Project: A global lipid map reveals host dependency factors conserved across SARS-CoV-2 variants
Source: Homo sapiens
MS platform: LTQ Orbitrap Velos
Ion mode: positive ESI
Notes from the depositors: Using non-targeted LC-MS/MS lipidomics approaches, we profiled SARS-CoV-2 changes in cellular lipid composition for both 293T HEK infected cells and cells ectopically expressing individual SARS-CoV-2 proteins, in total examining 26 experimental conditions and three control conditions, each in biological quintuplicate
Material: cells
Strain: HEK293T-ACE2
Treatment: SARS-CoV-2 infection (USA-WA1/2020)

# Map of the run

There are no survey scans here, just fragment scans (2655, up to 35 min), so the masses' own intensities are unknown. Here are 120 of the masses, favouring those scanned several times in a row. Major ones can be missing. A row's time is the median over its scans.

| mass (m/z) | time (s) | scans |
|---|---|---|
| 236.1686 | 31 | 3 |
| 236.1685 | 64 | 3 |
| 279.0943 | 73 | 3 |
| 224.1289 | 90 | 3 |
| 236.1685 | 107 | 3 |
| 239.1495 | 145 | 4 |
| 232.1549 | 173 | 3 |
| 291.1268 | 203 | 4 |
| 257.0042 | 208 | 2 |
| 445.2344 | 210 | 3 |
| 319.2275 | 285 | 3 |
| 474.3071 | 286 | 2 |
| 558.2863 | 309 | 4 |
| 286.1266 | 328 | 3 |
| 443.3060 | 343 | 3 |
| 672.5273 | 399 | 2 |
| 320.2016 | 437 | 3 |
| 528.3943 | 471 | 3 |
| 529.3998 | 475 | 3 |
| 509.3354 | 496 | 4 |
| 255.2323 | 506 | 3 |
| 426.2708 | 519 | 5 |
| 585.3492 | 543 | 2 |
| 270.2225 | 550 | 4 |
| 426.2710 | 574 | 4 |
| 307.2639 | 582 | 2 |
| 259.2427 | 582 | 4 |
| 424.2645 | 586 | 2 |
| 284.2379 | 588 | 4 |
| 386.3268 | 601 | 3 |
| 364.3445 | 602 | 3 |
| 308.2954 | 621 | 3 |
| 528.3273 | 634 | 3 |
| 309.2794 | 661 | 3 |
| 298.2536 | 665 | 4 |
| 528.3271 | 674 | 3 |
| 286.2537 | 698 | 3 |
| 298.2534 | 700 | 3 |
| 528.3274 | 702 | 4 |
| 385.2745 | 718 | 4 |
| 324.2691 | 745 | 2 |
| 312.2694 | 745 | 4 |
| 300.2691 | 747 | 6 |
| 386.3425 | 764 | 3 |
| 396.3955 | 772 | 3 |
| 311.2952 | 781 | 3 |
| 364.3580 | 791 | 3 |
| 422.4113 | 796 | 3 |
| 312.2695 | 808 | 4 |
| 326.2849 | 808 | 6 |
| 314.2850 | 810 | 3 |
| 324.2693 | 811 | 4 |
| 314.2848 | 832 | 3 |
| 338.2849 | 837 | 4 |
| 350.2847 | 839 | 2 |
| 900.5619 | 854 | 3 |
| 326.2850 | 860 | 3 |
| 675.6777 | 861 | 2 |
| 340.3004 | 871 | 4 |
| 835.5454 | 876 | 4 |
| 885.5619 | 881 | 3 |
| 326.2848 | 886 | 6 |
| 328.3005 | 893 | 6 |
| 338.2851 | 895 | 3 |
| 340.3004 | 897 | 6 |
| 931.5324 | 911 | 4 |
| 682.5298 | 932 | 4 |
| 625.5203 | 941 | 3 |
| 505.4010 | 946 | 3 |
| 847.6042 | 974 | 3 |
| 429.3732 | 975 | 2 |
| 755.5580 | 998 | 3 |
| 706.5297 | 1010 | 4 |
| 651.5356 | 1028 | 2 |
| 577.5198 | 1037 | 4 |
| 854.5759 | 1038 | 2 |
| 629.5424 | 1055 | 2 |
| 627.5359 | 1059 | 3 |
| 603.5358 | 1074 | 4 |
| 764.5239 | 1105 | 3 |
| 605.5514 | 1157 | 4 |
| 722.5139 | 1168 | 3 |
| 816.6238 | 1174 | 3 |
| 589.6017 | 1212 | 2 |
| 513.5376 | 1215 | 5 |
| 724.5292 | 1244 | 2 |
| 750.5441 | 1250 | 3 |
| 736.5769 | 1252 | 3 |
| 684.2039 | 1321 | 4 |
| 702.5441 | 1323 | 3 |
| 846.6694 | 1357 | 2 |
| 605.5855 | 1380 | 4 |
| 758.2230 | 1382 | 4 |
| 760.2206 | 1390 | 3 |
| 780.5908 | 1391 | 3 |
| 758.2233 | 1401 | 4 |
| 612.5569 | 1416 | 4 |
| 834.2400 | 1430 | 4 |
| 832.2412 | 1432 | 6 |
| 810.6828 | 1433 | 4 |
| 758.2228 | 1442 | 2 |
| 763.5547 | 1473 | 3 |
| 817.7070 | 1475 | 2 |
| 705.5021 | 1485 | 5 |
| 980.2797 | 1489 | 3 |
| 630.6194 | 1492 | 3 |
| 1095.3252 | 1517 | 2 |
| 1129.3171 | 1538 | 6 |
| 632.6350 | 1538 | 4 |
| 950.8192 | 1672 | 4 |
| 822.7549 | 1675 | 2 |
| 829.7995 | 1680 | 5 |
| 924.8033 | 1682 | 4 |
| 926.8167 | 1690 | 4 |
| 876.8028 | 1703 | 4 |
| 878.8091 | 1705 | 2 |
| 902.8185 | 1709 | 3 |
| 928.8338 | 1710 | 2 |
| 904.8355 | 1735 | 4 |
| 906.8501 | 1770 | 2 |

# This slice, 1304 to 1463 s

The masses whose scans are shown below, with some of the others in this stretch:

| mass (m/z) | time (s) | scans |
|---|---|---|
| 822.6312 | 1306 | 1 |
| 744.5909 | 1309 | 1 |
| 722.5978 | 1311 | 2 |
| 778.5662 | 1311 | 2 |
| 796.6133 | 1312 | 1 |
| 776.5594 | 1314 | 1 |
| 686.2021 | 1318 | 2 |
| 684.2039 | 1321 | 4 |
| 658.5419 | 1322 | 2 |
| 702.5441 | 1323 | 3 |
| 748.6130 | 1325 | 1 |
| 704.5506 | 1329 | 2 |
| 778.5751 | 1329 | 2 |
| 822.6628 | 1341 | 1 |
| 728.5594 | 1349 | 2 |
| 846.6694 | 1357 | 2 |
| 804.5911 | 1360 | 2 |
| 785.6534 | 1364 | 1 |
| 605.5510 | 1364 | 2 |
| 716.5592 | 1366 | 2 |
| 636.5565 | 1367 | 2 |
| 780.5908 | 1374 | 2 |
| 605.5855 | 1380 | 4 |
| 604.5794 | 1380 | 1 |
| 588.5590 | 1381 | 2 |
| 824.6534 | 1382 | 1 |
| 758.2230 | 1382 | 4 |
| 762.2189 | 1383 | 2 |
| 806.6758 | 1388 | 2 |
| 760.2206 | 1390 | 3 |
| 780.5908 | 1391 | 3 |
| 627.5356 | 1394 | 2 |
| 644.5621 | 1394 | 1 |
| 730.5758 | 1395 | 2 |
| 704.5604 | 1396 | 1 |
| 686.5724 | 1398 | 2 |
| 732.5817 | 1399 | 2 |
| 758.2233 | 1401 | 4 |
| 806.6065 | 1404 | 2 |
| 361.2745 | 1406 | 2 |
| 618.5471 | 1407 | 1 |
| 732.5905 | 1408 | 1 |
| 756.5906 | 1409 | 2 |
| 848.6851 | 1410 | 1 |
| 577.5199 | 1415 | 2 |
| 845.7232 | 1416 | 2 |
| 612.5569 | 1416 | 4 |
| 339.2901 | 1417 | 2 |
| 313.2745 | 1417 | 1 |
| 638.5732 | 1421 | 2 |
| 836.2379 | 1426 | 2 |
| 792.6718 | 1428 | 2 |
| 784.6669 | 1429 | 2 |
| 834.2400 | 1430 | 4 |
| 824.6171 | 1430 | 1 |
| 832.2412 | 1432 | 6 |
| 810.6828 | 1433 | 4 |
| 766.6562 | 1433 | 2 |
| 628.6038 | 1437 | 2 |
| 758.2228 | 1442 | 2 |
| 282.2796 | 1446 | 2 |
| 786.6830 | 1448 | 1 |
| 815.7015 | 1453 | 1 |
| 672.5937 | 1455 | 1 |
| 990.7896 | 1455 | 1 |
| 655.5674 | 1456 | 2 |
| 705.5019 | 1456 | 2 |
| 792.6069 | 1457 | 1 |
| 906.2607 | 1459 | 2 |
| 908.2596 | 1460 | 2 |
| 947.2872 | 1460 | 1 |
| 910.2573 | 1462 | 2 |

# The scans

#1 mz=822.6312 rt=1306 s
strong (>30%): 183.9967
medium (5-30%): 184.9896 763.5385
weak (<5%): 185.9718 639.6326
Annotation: Best ion formula, uncertain: C48H87NO7P+. The selected precursor is its M+2 isotope peak.

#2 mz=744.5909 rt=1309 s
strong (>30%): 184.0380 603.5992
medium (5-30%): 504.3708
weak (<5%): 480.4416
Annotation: Best ion formula, uncertain: C42H83NO7P+. Class: Glycerophospholipids. This scan alone may not settle the call.
Fragment ions:
184.0380 = C4H11NO5P+

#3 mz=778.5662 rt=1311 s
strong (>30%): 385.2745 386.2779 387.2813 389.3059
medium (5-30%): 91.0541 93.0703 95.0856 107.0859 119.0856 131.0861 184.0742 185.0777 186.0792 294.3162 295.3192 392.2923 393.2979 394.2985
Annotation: By mass alone: 131.0861 C10H11+, 119.0856 C9H11+, 107.0859 C8H11+, 95.0856 C7H11+, 93.0703 C7H9+, 91.0541 C7H7+.

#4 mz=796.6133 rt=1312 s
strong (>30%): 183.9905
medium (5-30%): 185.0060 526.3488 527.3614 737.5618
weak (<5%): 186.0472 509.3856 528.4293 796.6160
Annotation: Best ion formula, uncertain: C46H85NO7P+. The selected precursor is its M+2 isotope peak.

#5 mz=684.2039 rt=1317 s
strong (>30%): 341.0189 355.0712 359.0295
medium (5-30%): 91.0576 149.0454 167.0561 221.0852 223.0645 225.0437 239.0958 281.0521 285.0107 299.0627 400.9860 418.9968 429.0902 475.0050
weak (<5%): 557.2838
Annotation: Likely siloxane background ion.

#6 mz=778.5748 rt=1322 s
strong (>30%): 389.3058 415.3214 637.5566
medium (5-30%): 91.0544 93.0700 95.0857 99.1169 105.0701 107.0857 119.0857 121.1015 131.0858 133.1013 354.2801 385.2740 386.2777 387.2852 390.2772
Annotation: Likely formula C45H80NO7P ([M+H]+, ion C45H81NO7P+). Class: Glycerophospholipids.
Fragment ions:
91.0544 = C7H7+
93.0700 = C7H9+
95.0857 = C7H11+
99.1169 = C7H15+
105.0701 = C8H9+
107.0857 = C8H11+
119.0857 = C9H11+
121.1015 = C9H13+
131.0858 = C10H11+
133.1013 = C10H13+
354.2801 = C24H36NO+
385.2740 = C25H37O3+
389.3058 = C25H41O3+
390.2772 = C20H41NO4P+
415.3214 = C27H43O3+
637.5566 = C43H73O3+

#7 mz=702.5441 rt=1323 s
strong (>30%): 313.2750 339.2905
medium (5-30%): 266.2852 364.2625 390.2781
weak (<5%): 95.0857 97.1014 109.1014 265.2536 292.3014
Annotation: The ion is C39H77NO7P+.
Fragment ions:
266.2852 = C18H36N+
313.2750 = C19H37O3+
339.2905 = C21H39O3+
364.2625 = C18H39NO4P+
390.2781 = C20H41NO4P+

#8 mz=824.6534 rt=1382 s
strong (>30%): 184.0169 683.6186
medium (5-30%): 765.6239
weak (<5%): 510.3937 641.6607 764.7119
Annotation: Best ion formula, uncertain: C48H91NO7P+.
Fragment ions:
184.0169 = C7H7NO3P+

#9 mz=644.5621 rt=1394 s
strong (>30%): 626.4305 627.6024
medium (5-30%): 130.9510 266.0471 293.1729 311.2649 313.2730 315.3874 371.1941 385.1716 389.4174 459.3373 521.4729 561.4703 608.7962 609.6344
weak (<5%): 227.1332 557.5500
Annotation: The ion is C41H74NO4+. Another ion of the same compound would help confirm this. Some main peaks are unassigned, so the spectrum may be mixed.

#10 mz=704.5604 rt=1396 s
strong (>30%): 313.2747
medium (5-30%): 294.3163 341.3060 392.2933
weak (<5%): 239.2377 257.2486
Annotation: C39H78NO7P, seen as [M+H]+: PE O-34:1. (ether phosphatidylethanolamine).
Fragment ions:
239.2377 = C16H31O+
257.2486 = C16H33O2+
294.3163 = C20H40N+
313.2747 = C19H37O3+
341.3060 = C21H41O3+
392.2933 = C20H43NO4P+

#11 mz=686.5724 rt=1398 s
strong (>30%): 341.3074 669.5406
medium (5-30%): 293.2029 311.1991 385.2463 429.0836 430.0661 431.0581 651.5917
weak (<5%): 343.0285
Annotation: The ion is C43H76NO5+. Class: Glycerolipids. This scan alone may not settle the call.
Fragment ions:
341.3074 = C24H39N+•

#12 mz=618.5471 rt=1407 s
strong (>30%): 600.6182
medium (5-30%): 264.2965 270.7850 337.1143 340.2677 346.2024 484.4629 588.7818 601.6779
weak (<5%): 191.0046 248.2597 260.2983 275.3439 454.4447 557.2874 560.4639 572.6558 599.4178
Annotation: Best ion formula, uncertain: C39H72NO4+. This scan alone may not settle the call. Some main peaks are unassigned, so the spectrum may be mixed.

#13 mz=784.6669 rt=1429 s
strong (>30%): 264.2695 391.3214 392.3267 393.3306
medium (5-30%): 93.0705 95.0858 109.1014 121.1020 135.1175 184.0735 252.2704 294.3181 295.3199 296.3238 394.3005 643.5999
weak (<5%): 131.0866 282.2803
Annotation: Lipid: HexCer 18:1;O2/22:0 (C46H89NO8, [M+H]+).
Fragment ions:
93.0705 = C7H9+
95.0858 = C7H11+
109.1014 = C8H13+
121.1020 = C9H13+
135.1175 = C10H15+
264.2695 = C18H34N+
391.3214 = C25H43O3+

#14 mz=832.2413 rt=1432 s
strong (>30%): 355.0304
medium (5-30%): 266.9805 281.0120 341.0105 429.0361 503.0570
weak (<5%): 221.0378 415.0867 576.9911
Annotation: Likely siloxane background ion. This scan alone may not settle the call.

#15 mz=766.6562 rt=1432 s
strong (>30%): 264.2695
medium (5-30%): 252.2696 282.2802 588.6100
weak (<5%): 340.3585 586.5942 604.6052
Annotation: Likely formula C46H89NO8 ([M+H-H2O]+, ion C46H88NO7+).
Fragment ions:
252.2696 = C17H34N+
264.2695 = C18H34N+
282.2802 = C18H36NO+
588.6100 = C40H78NO+

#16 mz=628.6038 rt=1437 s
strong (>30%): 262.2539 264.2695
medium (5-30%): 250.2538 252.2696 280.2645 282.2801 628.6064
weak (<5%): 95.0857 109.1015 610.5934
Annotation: [M+H-H2O]+ of Cer 42:3;O2, C42H79NO3 (rule-based lipid annotation).
Fragment ions:
250.2538 = C17H32N+
252.2696 = C17H34N+
262.2539 = C18H32N+
264.2695 = C18H34N+
280.2645 = C18H34NO+
282.2801 = C18H36NO+
628.6064 = C42H78NO2+ (precursor)

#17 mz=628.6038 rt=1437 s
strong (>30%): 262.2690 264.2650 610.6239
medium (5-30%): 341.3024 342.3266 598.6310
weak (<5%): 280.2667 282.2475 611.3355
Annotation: The ion is C42H78NO2+. This scan alone may not settle the call. Some main peaks are unassigned, so the spectrum may be mixed.

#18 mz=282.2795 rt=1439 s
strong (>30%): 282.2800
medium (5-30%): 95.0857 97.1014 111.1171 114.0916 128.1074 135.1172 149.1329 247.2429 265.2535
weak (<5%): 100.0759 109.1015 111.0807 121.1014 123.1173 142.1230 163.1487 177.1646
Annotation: [M+H]+ of FA 18:1 amide, C18H35NO; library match, given at the level the spectrum supports. Class: fatty acid amide.
Fragment ions:
95.0857 = C7H11+
97.1014 = C7H13+
100.0759 = C5H10NO+
109.1015 = C8H13+
111.0807 = C7H11O+
111.1171 = C8H15+
114.0916 = C6H12NO+
121.1014 = C9H13+
123.1173 = C9H15+
128.1074 = C7H14NO+
135.1172 = C10H15+
142.1230 = C8H16NO+
149.1329 = C11H17+
247.2429 = C18H31+
265.2535 = C18H33O+
282.2800 = C18H36NO+ (precursor)

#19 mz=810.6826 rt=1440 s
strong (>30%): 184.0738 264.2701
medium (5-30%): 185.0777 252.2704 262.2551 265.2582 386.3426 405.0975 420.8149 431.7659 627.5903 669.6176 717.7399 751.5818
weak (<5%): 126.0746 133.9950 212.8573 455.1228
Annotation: HexCer 18:1;O2/24:1, C48H91NO8, [M+H]+; hexosylceramide by its class-specific fragments. Double-bond positions are not determined.
Fragment ions:
264.2701 = C18H34N+
386.3426 = C26H44NO+
669.6176 = C45H81O3+

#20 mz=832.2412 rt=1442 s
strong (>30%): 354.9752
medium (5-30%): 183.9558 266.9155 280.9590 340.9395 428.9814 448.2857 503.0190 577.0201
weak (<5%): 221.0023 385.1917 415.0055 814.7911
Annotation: Likely siloxane background ion. This scan alone may not settle the call.

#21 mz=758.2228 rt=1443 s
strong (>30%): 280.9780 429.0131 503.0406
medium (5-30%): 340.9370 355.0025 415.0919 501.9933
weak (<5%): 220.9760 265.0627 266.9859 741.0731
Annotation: Likely siloxane background ion. This scan alone may not settle the call.

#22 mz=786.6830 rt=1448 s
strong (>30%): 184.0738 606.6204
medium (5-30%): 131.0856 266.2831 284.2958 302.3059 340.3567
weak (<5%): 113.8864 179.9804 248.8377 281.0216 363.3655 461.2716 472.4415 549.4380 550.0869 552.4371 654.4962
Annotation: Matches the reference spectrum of HexCer 40:0;O2: C46H91NO8, ion [M+H]+. Sum composition; the individual chains are not resolved. (hexosylceramide).
Fragment ions:
284.2958 = C18H38NO+
302.3059 = C18H40NO2+
606.6204 = C40H80NO2+

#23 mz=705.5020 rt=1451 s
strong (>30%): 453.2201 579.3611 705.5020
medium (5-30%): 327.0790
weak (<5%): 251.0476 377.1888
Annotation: Best ion formula, uncertain: C45H70O4P+. This scan alone may not settle the call.
Fragment ions:
327.0790 = C18H16O4P+
453.2201 = C27H34O4P+
579.3611 = C36H52O4P+
705.5020 = C45H70O4P+ (precursor)
Structure candidates for C45H69O4P [M+H]+, most likely first:
0.05 tris(4-nonylphenyl) phosphate, CCCCCCCCCc1ccc(OP(=O)(Oc2ccc(CCCCCCCCC)cc2)Oc2ccc(CCCCCCCCC)cc2)cc1
0.05 tris(2-nonylphenyl) phosphate, CCCCCCCCCc1ccccc1OP(=O)(Oc1ccccc1CCCCCCCCC)Oc1ccccc1CCCCCCCCC
0.90 none of these

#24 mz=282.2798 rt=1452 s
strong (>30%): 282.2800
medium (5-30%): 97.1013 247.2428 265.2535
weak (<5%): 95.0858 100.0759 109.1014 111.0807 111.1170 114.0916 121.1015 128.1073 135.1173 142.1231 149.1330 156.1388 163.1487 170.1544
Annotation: C18H35NO, seen as [M+H]+: FA 18:1 amide.
Fragment ions:
95.0858 = C7H11+
97.1013 = C7H13+
100.0759 = C5H10NO+
109.1014 = C8H13+
111.0807 = C7H11O+
111.1170 = C8H15+
114.0916 = C6H12NO+
121.1015 = C9H13+
128.1073 = C7H14NO+
135.1173 = C10H15+
142.1231 = C8H16NO+
149.1330 = C11H17+
156.1388 = C9H18NO+
170.1544 = C10H20NO+
247.2428 = C18H31+
265.2535 = C18H33O+
282.2800 = C18H36NO+ (precursor)

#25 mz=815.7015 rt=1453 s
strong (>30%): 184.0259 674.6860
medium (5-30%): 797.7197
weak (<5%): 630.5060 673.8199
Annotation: Best ion formula, uncertain: C47H96N2O6P+. This scan alone may not settle the call.

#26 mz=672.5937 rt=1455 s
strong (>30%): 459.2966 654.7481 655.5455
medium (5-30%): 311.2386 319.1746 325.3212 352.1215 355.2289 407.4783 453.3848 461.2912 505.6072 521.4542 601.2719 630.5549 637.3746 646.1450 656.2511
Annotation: Best ion formula, uncertain: C43H78NO4+. This scan alone may not settle the call. Some main peaks are unassigned, so the spectrum may be mixed.

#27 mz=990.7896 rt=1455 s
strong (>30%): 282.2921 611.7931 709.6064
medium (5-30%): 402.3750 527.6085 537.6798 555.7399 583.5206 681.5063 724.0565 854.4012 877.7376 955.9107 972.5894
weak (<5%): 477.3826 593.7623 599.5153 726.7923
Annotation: A weak lead: PA 56:6, C59H105O8P, [M+NH4]+. This scan alone may not settle the call.
Fragment ions:
402.3750 = C27H48NO+

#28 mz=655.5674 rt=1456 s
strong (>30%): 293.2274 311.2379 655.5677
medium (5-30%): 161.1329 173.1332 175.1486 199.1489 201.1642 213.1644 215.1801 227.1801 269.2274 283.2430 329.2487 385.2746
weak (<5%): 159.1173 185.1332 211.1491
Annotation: The ion is C43H75O4+. Class: Glycerolipids.
Fragment ions:
159.1173 = C12H15+
161.1329 = C12H17+
173.1332 = C13H17+
175.1486 = C13H19+
185.1332 = C14H17+
199.1489 = C15H19+
201.1642 = C15H21+
211.1491 = C16H19+
213.1644 = C16H21+
215.1801 = C16H23+
227.1801 = C17H23+
269.2274 = C20H29+
283.2430 = C21H31+
293.2274 = C22H29+
311.2379 = C22H31O+
329.2487 = C22H33O2+
385.2746 = C25H37O3+
655.5677 = C43H75O4+ (precursor)

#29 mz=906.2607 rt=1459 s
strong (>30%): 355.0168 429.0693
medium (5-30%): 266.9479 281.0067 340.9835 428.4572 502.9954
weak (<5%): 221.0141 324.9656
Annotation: Likely siloxane background ion. This scan alone may not settle the call.

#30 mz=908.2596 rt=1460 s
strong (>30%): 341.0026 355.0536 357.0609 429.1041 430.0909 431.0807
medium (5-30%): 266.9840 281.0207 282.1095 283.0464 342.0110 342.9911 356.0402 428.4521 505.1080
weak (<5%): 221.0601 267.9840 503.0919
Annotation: Likely siloxane background ion. This scan alone may not settle the call.

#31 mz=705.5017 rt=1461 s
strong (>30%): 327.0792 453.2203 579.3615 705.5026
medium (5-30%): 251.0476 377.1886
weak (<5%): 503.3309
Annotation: Best ion formula, uncertain: C45H70O4P+.
Fragment ions:
251.0476 = C12H12O4P+
327.0792 = C18H16O4P+
377.1886 = C21H30O4P+
453.2203 = C27H34O4P+
579.3615 = C36H52O4P+
705.5026 = C45H70O4P+ (precursor)
Structure candidates for C45H69O4P [M+H]+, most likely first:
0.09 tris(2-nonylphenyl) phosphate, CCCCCCCCCc1ccccc1OP(=O)(Oc1ccccc1CCCCCCCCC)Oc1ccccc1CCCCCCCCC
0.07 tris[2-(7-methyloctyl)phenyl] phosphate, CC(C)CCCCCCc1ccccc1OP(=O)(Oc1ccccc1CCCCCCC(C)C)Oc1ccccc1CCCCCCC(C)C
0.07 tris(4-nonylphenyl) phosphate, CCCCCCCCCc1ccc(OP(=O)(Oc2ccc(CCCCCCCCC)cc2)Oc2ccc(CCCCCCCCC)cc2)cc1
0.04 CCCCCCC(C)(C)c1ccc(OP(=O)(Oc2ccc(C(C)(C)CCCCCC)cc2)Oc2ccc(C(C)(C)CCCCCC)cc2)cc1 (in silico)
0.73 none of these

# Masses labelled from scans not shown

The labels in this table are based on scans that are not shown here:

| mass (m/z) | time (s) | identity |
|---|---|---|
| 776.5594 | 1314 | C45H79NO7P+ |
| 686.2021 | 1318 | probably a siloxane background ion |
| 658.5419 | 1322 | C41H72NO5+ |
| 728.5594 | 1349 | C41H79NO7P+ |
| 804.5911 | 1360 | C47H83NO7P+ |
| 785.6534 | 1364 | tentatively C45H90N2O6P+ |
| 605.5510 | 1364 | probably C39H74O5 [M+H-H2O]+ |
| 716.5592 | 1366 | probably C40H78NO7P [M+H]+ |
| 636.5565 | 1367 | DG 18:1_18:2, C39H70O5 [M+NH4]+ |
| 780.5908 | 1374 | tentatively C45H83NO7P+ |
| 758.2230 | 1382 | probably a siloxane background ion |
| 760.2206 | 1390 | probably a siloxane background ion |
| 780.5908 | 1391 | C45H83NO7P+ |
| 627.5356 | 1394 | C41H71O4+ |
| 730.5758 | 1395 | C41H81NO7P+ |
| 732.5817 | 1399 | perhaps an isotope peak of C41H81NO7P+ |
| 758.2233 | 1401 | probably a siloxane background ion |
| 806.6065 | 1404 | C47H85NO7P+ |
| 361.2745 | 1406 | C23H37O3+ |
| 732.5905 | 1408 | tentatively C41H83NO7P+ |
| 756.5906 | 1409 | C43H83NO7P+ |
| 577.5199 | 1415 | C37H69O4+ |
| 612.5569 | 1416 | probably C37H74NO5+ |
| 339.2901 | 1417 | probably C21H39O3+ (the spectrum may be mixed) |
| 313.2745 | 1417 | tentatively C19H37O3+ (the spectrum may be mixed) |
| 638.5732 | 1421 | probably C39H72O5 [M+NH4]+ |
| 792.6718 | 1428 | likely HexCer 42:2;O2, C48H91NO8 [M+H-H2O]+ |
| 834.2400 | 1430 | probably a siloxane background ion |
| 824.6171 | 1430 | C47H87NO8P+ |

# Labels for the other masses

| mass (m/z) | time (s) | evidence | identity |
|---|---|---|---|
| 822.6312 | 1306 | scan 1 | perhaps an isotope peak of C48H87NO7P+ |
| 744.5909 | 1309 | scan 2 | tentatively C42H83NO7P+ |
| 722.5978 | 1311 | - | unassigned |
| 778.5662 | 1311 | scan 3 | unassigned |
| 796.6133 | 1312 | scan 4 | perhaps an isotope peak of C46H85NO7P+ |
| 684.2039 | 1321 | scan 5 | probably a siloxane background ion |
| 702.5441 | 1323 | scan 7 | C39H77NO7P+ |
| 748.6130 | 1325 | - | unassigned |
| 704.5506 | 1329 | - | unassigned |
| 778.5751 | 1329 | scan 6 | probably C45H80NO7P [M+H]+ |
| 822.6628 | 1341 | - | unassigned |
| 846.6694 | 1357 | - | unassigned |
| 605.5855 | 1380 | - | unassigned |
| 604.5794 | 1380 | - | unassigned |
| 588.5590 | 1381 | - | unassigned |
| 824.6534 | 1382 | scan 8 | tentatively C48H91NO7P+ |
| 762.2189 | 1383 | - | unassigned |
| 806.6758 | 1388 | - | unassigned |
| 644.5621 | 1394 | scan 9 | probably C41H74NO4+ (the spectrum may be mixed) |
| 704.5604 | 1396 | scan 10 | putatively PE O-34:1, C39H78NO7P [M+H]+ |
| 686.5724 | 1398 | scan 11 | probably C43H76NO5+ |
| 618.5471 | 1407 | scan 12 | tentatively C39H72NO4+ (the spectrum may be mixed) |
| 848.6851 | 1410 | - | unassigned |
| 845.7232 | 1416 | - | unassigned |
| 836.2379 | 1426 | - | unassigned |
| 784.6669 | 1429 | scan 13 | HexCer 18:1;O2/22:0, C46H89NO8 [M+H]+ |
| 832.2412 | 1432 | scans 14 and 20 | probably a siloxane background ion |
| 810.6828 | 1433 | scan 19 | HexCer 18:1;O2/24:1, C48H91NO8 [M+H]+ |
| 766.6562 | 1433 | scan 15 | probably C46H89NO8 [M+H-H2O]+ |
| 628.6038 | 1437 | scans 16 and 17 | Cer 42:3;O2, C42H79NO3 [M+H-H2O]+ |
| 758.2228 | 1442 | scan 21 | probably a siloxane background ion |
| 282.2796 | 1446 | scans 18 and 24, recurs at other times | putatively FA 18:1 amide, C18H35NO [M+H]+, usually a lab contaminant (perhaps background, or a peak's tail) |
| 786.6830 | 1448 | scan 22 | putatively HexCer 40:0;O2, C46H91NO8 [M+H]+ |
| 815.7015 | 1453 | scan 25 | tentatively C47H96N2O6P+ |
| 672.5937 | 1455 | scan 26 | tentatively C43H78NO4+ (the spectrum may be mixed) |
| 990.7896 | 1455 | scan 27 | tentatively PA 56:6, C59H105O8P [M+NH4]+ |
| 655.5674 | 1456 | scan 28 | C43H75O4+ |
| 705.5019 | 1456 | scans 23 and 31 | tentatively C45H70O4P+ |
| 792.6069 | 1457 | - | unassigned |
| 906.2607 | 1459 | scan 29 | probably a siloxane background ion |
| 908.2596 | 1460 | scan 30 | probably a siloxane background ion |
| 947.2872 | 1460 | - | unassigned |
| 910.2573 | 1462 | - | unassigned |